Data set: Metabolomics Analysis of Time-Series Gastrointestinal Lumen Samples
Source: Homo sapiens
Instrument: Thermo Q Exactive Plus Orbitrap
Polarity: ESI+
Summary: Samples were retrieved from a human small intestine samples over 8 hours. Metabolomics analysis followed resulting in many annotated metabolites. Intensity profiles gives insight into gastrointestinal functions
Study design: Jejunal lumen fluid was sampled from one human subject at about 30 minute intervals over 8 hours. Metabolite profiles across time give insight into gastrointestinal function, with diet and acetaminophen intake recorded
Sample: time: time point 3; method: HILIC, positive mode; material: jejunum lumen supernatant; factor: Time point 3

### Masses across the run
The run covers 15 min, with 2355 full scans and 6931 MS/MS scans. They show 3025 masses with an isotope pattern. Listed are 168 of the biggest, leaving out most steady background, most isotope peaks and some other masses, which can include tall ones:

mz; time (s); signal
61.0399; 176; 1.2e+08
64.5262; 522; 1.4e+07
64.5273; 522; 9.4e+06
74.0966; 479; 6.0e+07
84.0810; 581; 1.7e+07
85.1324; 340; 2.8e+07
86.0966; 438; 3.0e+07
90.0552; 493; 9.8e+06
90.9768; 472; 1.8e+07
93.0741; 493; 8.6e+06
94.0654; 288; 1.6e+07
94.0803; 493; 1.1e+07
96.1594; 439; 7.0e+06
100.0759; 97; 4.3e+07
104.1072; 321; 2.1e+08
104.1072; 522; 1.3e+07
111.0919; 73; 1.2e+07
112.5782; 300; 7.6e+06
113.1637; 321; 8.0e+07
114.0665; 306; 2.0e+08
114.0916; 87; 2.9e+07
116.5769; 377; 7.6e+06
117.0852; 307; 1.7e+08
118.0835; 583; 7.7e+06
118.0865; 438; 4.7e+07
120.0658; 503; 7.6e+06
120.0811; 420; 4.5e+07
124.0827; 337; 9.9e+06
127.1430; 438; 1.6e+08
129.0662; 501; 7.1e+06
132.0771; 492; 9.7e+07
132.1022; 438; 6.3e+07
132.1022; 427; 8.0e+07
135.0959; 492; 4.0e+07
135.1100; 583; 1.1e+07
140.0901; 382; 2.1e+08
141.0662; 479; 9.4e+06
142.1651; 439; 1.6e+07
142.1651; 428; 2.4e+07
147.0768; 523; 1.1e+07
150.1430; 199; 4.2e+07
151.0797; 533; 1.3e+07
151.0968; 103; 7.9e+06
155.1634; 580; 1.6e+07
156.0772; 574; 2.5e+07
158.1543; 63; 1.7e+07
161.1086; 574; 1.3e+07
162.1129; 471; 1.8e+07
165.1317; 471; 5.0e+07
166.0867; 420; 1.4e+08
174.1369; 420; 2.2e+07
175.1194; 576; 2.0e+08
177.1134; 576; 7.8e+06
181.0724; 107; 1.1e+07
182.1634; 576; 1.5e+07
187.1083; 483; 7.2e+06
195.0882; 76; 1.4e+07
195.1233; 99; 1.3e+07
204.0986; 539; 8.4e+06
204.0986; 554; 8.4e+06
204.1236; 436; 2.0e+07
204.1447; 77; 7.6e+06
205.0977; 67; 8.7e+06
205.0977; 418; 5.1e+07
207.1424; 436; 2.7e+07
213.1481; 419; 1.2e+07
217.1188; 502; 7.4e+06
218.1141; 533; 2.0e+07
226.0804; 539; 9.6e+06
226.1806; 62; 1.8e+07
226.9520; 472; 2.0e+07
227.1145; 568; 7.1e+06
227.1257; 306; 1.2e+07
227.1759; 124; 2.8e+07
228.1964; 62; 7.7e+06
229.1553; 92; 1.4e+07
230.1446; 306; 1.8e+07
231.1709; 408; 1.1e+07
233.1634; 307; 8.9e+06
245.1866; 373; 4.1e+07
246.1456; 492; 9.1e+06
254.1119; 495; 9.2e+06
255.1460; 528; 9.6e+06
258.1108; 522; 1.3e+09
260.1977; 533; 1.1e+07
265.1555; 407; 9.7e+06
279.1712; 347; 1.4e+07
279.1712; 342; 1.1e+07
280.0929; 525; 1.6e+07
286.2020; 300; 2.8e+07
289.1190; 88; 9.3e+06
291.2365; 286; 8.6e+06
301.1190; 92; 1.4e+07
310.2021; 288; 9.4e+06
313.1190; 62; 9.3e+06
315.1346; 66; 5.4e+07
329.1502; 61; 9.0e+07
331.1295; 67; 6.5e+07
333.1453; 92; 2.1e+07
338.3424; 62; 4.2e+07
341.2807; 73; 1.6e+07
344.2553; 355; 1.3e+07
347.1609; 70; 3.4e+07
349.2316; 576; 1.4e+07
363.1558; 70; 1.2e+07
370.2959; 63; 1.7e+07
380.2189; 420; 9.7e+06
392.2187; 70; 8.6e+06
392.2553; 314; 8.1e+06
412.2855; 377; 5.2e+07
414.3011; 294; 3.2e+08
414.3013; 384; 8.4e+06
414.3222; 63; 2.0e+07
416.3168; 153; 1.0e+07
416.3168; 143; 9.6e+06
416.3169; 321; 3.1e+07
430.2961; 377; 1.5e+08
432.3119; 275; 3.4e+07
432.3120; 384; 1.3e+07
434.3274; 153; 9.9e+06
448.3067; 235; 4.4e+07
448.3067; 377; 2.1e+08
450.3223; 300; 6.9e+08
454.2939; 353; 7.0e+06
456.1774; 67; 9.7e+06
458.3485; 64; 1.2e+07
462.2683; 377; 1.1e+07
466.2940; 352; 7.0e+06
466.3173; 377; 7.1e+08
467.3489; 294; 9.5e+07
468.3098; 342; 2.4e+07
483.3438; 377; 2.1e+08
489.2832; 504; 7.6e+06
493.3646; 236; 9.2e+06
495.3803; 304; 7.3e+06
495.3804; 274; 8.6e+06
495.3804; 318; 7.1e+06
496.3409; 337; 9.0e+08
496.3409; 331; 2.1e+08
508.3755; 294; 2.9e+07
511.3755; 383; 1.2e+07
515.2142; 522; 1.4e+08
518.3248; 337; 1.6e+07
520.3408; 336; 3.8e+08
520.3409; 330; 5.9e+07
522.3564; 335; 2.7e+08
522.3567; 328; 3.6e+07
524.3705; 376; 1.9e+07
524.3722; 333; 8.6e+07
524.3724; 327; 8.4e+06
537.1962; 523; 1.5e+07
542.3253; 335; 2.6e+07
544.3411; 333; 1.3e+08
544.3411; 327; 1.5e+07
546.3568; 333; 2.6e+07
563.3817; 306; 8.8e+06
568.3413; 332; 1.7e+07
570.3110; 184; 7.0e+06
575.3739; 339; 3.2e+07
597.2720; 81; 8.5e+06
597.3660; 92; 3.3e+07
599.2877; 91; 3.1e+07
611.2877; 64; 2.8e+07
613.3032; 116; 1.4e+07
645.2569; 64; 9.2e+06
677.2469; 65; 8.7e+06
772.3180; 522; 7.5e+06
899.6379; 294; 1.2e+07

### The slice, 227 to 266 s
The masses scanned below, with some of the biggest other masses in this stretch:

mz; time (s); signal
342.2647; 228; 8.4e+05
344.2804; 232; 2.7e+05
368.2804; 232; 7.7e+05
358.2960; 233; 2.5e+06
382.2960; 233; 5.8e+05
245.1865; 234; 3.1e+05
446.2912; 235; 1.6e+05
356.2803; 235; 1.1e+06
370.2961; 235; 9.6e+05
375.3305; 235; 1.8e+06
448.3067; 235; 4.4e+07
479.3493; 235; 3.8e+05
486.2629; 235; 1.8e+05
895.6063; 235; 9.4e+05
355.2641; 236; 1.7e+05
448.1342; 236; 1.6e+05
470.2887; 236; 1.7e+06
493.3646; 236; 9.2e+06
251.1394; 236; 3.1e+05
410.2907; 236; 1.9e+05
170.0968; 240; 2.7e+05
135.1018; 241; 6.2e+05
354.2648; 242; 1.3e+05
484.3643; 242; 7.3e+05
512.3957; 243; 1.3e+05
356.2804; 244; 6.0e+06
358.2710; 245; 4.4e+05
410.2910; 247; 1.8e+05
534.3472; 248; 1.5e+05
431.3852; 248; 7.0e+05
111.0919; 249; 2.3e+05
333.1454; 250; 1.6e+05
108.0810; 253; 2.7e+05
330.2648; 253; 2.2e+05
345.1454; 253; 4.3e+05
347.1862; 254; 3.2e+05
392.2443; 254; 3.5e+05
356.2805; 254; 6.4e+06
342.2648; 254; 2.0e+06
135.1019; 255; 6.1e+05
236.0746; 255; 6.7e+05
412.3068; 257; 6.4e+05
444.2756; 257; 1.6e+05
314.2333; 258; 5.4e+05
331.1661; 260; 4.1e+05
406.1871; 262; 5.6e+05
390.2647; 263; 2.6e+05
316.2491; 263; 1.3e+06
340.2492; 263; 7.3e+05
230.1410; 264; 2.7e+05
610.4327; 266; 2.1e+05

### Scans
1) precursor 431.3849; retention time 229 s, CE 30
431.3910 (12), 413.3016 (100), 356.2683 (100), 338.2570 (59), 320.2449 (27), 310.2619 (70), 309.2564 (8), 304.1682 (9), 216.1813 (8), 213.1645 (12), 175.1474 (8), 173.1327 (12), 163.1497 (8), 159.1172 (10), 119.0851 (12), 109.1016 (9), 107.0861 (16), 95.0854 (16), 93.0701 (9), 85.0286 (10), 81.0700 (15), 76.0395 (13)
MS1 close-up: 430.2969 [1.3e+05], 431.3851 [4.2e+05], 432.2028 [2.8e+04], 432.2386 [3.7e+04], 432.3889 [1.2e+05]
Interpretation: Small ions: 173.1327 C13H17+, 159.1172 C12H15+, 109.1016 C8H13+, 107.0861 C8H11+, 95.0854 C7H11+, 93.0701 C7H9+, 85.0286 C4H5O2+, 81.0700 C6H9+, 76.0395 C2H6NO2+. No confident formula. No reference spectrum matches.

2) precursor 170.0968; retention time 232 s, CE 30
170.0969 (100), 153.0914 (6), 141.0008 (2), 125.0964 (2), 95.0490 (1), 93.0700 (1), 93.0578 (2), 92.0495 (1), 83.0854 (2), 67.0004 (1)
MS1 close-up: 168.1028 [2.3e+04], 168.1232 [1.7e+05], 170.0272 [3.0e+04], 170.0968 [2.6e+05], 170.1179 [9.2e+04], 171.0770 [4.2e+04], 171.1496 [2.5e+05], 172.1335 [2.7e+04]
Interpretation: Composition C12H12N+; not identified further.

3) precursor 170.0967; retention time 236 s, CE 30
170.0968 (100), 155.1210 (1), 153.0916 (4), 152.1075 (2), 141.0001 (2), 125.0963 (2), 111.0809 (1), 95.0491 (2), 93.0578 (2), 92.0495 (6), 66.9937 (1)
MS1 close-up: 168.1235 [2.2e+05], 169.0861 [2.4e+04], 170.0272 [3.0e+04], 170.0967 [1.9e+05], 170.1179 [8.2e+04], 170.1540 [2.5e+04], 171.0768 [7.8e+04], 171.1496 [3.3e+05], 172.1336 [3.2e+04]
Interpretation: Composition C12H12N+; not identified further. Possibly formed in the source.

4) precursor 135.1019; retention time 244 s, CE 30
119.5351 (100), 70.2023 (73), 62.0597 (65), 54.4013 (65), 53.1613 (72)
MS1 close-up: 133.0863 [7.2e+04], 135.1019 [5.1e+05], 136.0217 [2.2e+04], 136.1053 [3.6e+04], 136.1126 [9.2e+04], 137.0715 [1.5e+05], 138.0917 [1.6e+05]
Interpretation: Best ion formula, uncertain: C6H15O3+. A better scan would help confirm this. Some main peaks are unassigned, so the spectrum may be mixed.

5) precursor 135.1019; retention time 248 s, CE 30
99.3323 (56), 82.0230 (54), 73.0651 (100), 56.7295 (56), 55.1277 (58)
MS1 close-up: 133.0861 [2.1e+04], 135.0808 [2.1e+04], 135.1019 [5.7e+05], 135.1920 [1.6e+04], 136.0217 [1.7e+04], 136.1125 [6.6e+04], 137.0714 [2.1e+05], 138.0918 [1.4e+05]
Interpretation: Composition C6H15O3+; not identified further. A better scan would help confirm this. Some main peaks are unassigned, so the spectrum may be mixed.

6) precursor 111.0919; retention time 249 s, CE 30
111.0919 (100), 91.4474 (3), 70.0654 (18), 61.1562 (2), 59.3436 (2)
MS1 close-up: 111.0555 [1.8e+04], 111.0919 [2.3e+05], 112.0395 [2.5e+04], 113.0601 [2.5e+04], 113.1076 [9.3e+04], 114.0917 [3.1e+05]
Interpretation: Composition C6H11N2+; not identified further. A better scan would help confirm this.
Annotated peaks:
- 70.0654 C4H8N+ (loss of C2H3N)
- 111.0919 C6H11N2+ precursor

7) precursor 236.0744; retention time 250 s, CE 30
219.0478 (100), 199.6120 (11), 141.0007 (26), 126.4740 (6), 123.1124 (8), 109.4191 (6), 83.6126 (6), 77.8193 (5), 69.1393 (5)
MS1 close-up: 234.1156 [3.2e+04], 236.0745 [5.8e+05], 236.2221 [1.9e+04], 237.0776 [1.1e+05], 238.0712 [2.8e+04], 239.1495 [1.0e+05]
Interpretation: Composition C12H14NO2S+; not identified further.
Annotated peaks:
- 141.0007 C6H5O2S+ (loss of C6H9N)
- 219.0478 C12H11O2S+ (loss of NH3)

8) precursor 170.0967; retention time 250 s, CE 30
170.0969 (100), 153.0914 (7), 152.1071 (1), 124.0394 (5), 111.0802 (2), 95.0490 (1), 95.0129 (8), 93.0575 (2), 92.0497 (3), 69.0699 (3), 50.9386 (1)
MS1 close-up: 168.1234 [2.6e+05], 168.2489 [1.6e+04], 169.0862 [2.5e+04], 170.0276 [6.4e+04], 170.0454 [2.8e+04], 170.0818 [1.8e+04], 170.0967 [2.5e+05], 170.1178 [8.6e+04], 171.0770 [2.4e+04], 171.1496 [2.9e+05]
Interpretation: Composition C12H12N+; not identified further. A better scan would help confirm this.

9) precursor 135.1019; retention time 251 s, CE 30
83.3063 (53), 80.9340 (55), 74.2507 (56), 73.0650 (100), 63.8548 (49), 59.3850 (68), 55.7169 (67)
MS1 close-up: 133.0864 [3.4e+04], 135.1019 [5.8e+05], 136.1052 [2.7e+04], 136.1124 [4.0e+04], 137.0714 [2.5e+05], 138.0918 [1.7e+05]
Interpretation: Composition C6H15O3+; not identified further. A better scan would help confirm this. Some main peaks are unassigned, so the spectrum may be mixed.

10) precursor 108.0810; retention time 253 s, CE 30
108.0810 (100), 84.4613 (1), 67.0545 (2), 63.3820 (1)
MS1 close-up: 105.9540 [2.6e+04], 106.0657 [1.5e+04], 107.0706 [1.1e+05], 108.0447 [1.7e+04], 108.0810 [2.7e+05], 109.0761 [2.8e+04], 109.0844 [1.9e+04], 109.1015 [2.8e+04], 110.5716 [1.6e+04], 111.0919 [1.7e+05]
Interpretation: Composition C7H10N+; not identified further. A better scan would help confirm this.

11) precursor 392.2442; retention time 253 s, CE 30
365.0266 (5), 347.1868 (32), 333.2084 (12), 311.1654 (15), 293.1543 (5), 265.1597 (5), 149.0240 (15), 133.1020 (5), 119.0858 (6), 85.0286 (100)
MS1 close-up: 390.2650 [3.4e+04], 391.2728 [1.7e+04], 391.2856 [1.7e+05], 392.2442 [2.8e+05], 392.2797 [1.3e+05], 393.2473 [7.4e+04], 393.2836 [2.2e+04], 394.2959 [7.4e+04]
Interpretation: Best ion formula, uncertain: C22H34NO5+.
Annotated peaks:
- 85.0286 C4H5O2+
- 119.0858 C9H11+
- 133.1020 C10H13+
- 149.0240 C8H5O3+
- 265.1597 C19H21O+
- 293.1543 C20H21O2+
- 311.1654 C20H23O3+
- 347.1868 C20H27O5+ (loss of C2H7N)

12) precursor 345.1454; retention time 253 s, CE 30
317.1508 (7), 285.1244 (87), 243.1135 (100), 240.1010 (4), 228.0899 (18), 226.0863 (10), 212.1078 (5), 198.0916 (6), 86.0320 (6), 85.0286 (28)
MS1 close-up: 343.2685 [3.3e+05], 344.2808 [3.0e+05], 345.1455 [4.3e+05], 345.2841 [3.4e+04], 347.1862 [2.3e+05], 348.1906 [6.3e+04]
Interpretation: Best ion formula, uncertain: C18H21N2O5+.
Annotated peaks:
- 85.0286 C4H5O2+
- 198.0916 C13H12NO+
- 212.1078 C14H14NO+
- 226.0863 C14H12NO2+
- 228.0899 C13H12N2O2+•
- 243.1135 C14H15N2O2+
- 285.1244 C16H17N2O3+ (loss of C2H4O2)
- 317.1508 C17H21N2O4+ (loss of CO)

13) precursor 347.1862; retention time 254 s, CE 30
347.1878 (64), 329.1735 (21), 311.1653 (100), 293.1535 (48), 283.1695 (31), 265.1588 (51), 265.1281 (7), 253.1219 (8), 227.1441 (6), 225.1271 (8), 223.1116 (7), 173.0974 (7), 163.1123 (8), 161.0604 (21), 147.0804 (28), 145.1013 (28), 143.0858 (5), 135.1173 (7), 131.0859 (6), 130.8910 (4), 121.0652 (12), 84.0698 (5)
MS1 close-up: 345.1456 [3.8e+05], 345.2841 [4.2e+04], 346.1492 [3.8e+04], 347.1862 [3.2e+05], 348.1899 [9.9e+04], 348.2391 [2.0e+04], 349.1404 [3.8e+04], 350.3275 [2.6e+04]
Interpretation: Composition C20H27O5+; not identified further.
Annotated peaks:
- 121.0652 C8H9O+
- 131.0859 C10H11+
- 135.1173 C10H15+
- 143.0858 C11H11+
- 145.1013 C11H13+
- 147.0804 C10H11O+
- 161.0604 C10H9O2+
- 163.1123 C11H15O+
- 173.0974 C12H13O+
- 225.1271 C16H17O+
- 227.1441 C16H19O+
- 265.1588 C19H21O+
- 283.1695 C19H23O2+ (loss of CH2O2 + H2O)
- 293.1535 C20H21O2+ (loss of 3 H2O)
- 311.1653 C20H23O3+ (loss of 2 H2O)
- 347.1878 C20H27O5+ precursor

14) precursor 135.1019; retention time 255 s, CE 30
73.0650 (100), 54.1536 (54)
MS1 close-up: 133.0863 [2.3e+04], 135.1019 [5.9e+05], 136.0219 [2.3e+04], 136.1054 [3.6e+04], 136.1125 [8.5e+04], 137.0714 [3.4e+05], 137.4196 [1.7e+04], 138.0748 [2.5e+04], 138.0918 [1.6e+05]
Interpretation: Composition C6H15O3+; not identified further. A better scan would help confirm this.
Chance of each structure for C6H14O3 [M+H]+:
- 2-(2-Ethoxyethoxy)ethanol, CCOCCOCCO: 0.29
- 1-methoxy-2-(methoxymethoxy)propane, COCOC(C)COC: 0.03
- something else: 0.68
Annotated peaks:
- 73.0650 C4H9O+ (loss of C2H6O2)

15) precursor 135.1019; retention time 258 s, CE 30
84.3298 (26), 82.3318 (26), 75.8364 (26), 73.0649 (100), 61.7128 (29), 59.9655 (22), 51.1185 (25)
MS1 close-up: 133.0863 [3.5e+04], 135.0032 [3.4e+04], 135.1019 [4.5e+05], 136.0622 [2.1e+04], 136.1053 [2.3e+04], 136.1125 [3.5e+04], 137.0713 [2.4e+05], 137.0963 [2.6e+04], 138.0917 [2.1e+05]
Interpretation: Composition C6H15O3+; not identified further. A better scan would help confirm this. Some main peaks are unassigned, so the spectrum may be mixed.

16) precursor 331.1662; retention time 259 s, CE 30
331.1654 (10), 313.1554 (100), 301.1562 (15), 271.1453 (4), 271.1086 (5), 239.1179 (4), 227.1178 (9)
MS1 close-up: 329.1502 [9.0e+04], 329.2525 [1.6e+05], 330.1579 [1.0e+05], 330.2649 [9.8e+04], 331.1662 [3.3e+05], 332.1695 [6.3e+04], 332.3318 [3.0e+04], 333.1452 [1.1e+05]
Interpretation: Likely formula C18H22N2O4 ([M+H]+, ion C18H23N2O4+).
Annotated peaks:
- 227.1178 C14H15N2O+
- 239.1179 C15H15N2O+ (loss of C3H8O3)
- 271.1086 C15H15N2O3+ (loss of C3H8O)
- 271.1453 C16H19N2O2+ (loss of C2H4O2)
- 301.1562 C17H21N2O3+ (loss of CH2O)
- 313.1554 C18H21N2O3+ (loss of H2O)
- 331.1654 C18H23N2O4+ precursor

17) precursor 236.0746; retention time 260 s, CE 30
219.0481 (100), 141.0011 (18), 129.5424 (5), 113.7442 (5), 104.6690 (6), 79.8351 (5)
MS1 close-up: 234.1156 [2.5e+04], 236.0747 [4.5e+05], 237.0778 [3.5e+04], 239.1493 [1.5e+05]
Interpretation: Diphenylsulfone, O=S(=O)(c1ccccc1)c1ccccc1; C12H10O2S, [M+NH4]+. No standard was run. Class: Benzene and substituted derivatives.
Chance of each structure for C12H10O2S [M+NH4]+:
- Diphenylsulfone, O=S(=O)(c1ccccc1)c1ccccc1: 0.95
- something else: 0.05
Annotated peaks:
- 141.0011 C6H5O2S+ from *S(=O)(=O)c1ccccc1
- 219.0481 C12H11O2S+ (loss of NH3)

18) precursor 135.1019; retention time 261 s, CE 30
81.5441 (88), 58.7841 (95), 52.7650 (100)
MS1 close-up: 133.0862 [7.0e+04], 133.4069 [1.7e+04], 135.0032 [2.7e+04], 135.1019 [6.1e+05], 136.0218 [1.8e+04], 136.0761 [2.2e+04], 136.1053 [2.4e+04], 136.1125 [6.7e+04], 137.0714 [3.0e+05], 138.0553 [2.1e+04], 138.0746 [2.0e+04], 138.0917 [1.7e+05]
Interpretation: Composition C6H15O3+; not identified further. A better scan would help confirm this. Some main peaks are unassigned, so the spectrum may be mixed.

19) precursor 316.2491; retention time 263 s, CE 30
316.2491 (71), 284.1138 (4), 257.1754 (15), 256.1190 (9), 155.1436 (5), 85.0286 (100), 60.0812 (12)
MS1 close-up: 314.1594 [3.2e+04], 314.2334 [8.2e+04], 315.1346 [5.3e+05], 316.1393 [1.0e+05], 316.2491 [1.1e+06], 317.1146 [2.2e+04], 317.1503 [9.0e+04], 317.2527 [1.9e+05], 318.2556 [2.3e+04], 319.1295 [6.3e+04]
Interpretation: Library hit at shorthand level: CAR 10:0 | C17H33NO4 | [M+H]+. The spectrum gives chain length, not branching or attachment site. Compound class: acylcarnitine.
Annotated peaks:
- 60.0812 C3H10N+
- 85.0286 C4H5O2+
- 155.1436 C10H19O+
- 257.1754 C14H25O4+ (loss of C3H9N)
- 316.2491 C17H34NO4+ precursor

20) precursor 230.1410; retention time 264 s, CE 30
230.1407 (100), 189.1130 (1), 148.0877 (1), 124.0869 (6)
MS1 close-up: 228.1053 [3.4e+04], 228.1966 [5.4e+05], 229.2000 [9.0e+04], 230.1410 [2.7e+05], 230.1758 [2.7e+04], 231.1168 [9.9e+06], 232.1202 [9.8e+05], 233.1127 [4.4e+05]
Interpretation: Composition C12H16N5+; not identified further.
Annotated peaks:
- 124.0869 C6H10N3+
- 148.0877 C8H10N3+ (loss of C4H6N2)
- 189.1130 C10H13N4+ (loss of C2H3N)
- 230.1407 C12H16N5+ precursor

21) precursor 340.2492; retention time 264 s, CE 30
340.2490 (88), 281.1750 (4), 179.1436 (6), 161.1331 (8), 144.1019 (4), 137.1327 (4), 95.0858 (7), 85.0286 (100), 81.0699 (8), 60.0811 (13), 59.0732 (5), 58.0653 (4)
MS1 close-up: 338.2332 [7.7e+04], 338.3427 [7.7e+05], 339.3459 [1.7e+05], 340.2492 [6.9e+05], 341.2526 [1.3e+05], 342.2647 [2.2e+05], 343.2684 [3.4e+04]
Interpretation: Level 3: CAR 12:2 | C19H33NO4 | [M+H]+.
Annotated peaks:
- 58.0653 C3H8N+
- 60.0811 C3H10N+
- 81.0699 C6H9+
- 85.0286 C4H5O2+
- 95.0858 C7H11+
- 137.1327 C10H17+
- 144.1019 C7H14NO2+
- 161.1331 C12H17+
- 179.1436 C12H19O+
- 281.1750 C16H25O4+ (loss of C3H9N)
- 340.2490 C19H34NO4+ precursor

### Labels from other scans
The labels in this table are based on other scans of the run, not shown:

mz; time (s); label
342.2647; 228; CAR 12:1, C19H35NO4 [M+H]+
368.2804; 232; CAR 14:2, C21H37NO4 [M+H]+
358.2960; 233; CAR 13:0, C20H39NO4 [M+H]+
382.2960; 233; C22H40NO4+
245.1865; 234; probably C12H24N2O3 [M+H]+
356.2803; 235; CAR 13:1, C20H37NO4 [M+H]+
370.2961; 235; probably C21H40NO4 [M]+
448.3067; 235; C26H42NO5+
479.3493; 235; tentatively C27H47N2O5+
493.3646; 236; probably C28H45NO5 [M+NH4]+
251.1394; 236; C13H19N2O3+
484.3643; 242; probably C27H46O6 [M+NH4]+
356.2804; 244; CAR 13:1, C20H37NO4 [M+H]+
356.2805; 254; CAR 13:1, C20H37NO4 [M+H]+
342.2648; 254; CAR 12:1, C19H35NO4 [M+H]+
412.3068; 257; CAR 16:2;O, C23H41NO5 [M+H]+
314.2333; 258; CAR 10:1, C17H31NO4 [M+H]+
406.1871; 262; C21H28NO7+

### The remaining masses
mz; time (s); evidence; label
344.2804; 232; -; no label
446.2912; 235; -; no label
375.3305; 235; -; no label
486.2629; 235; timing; probably [M+K]+ of the molecule that gives 448.3067 (C26H41NO5)
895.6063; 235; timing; probably [2M+H]+ of the molecule that gives 448.3067 (C26H41NO5)
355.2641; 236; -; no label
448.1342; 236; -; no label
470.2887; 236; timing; probably [M+Na]+ of the molecule that gives 448.3067 (C26H41NO5)
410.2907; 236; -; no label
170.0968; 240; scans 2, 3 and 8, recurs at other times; probably C12H12N+ (perhaps background, or a peak's tail)
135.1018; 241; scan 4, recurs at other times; tentatively C6H15O3+ (the spectrum may be mixed) (perhaps background, or a peak's tail)
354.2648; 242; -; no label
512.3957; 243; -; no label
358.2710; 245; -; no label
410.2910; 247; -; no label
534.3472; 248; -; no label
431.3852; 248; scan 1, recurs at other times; no label (perhaps background, or a peak's tail)
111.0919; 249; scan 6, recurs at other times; probably C6H11N2+ (perhaps background, or a peak's tail)
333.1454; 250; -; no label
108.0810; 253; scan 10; probably C7H10N+
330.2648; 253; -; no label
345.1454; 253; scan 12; tentatively C18H21N2O5+
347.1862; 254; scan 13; C20H27O5+
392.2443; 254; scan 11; tentatively C22H34NO5+
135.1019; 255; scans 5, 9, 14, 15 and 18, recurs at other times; probably C6H15O3+ (the spectrum may be mixed) (perhaps background, or a peak's tail)
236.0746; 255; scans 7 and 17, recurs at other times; Diphenylsulfone, C12H10O2S [M+NH4]+, usually a lab contaminant (perhaps background, or a peak's tail)
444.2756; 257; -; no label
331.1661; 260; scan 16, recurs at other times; probably C18H22N2O4 [M+H]+ (perhaps background, or a peak's tail)
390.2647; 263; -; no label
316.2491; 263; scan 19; putatively CAR 10:0, C17H33NO4 [M+H]+
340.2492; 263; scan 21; CAR 12:2, C19H33NO4 [M+H]+
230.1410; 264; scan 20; C12H16N5+
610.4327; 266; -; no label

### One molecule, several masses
- At 235 s, 4 masses probably come from one molecule, C26H41NO5: 448.3067 [M+H]+, 470.2887 [M+Na]+, 486.2629 [M+K]+ and 895.6063 [2M+H]+.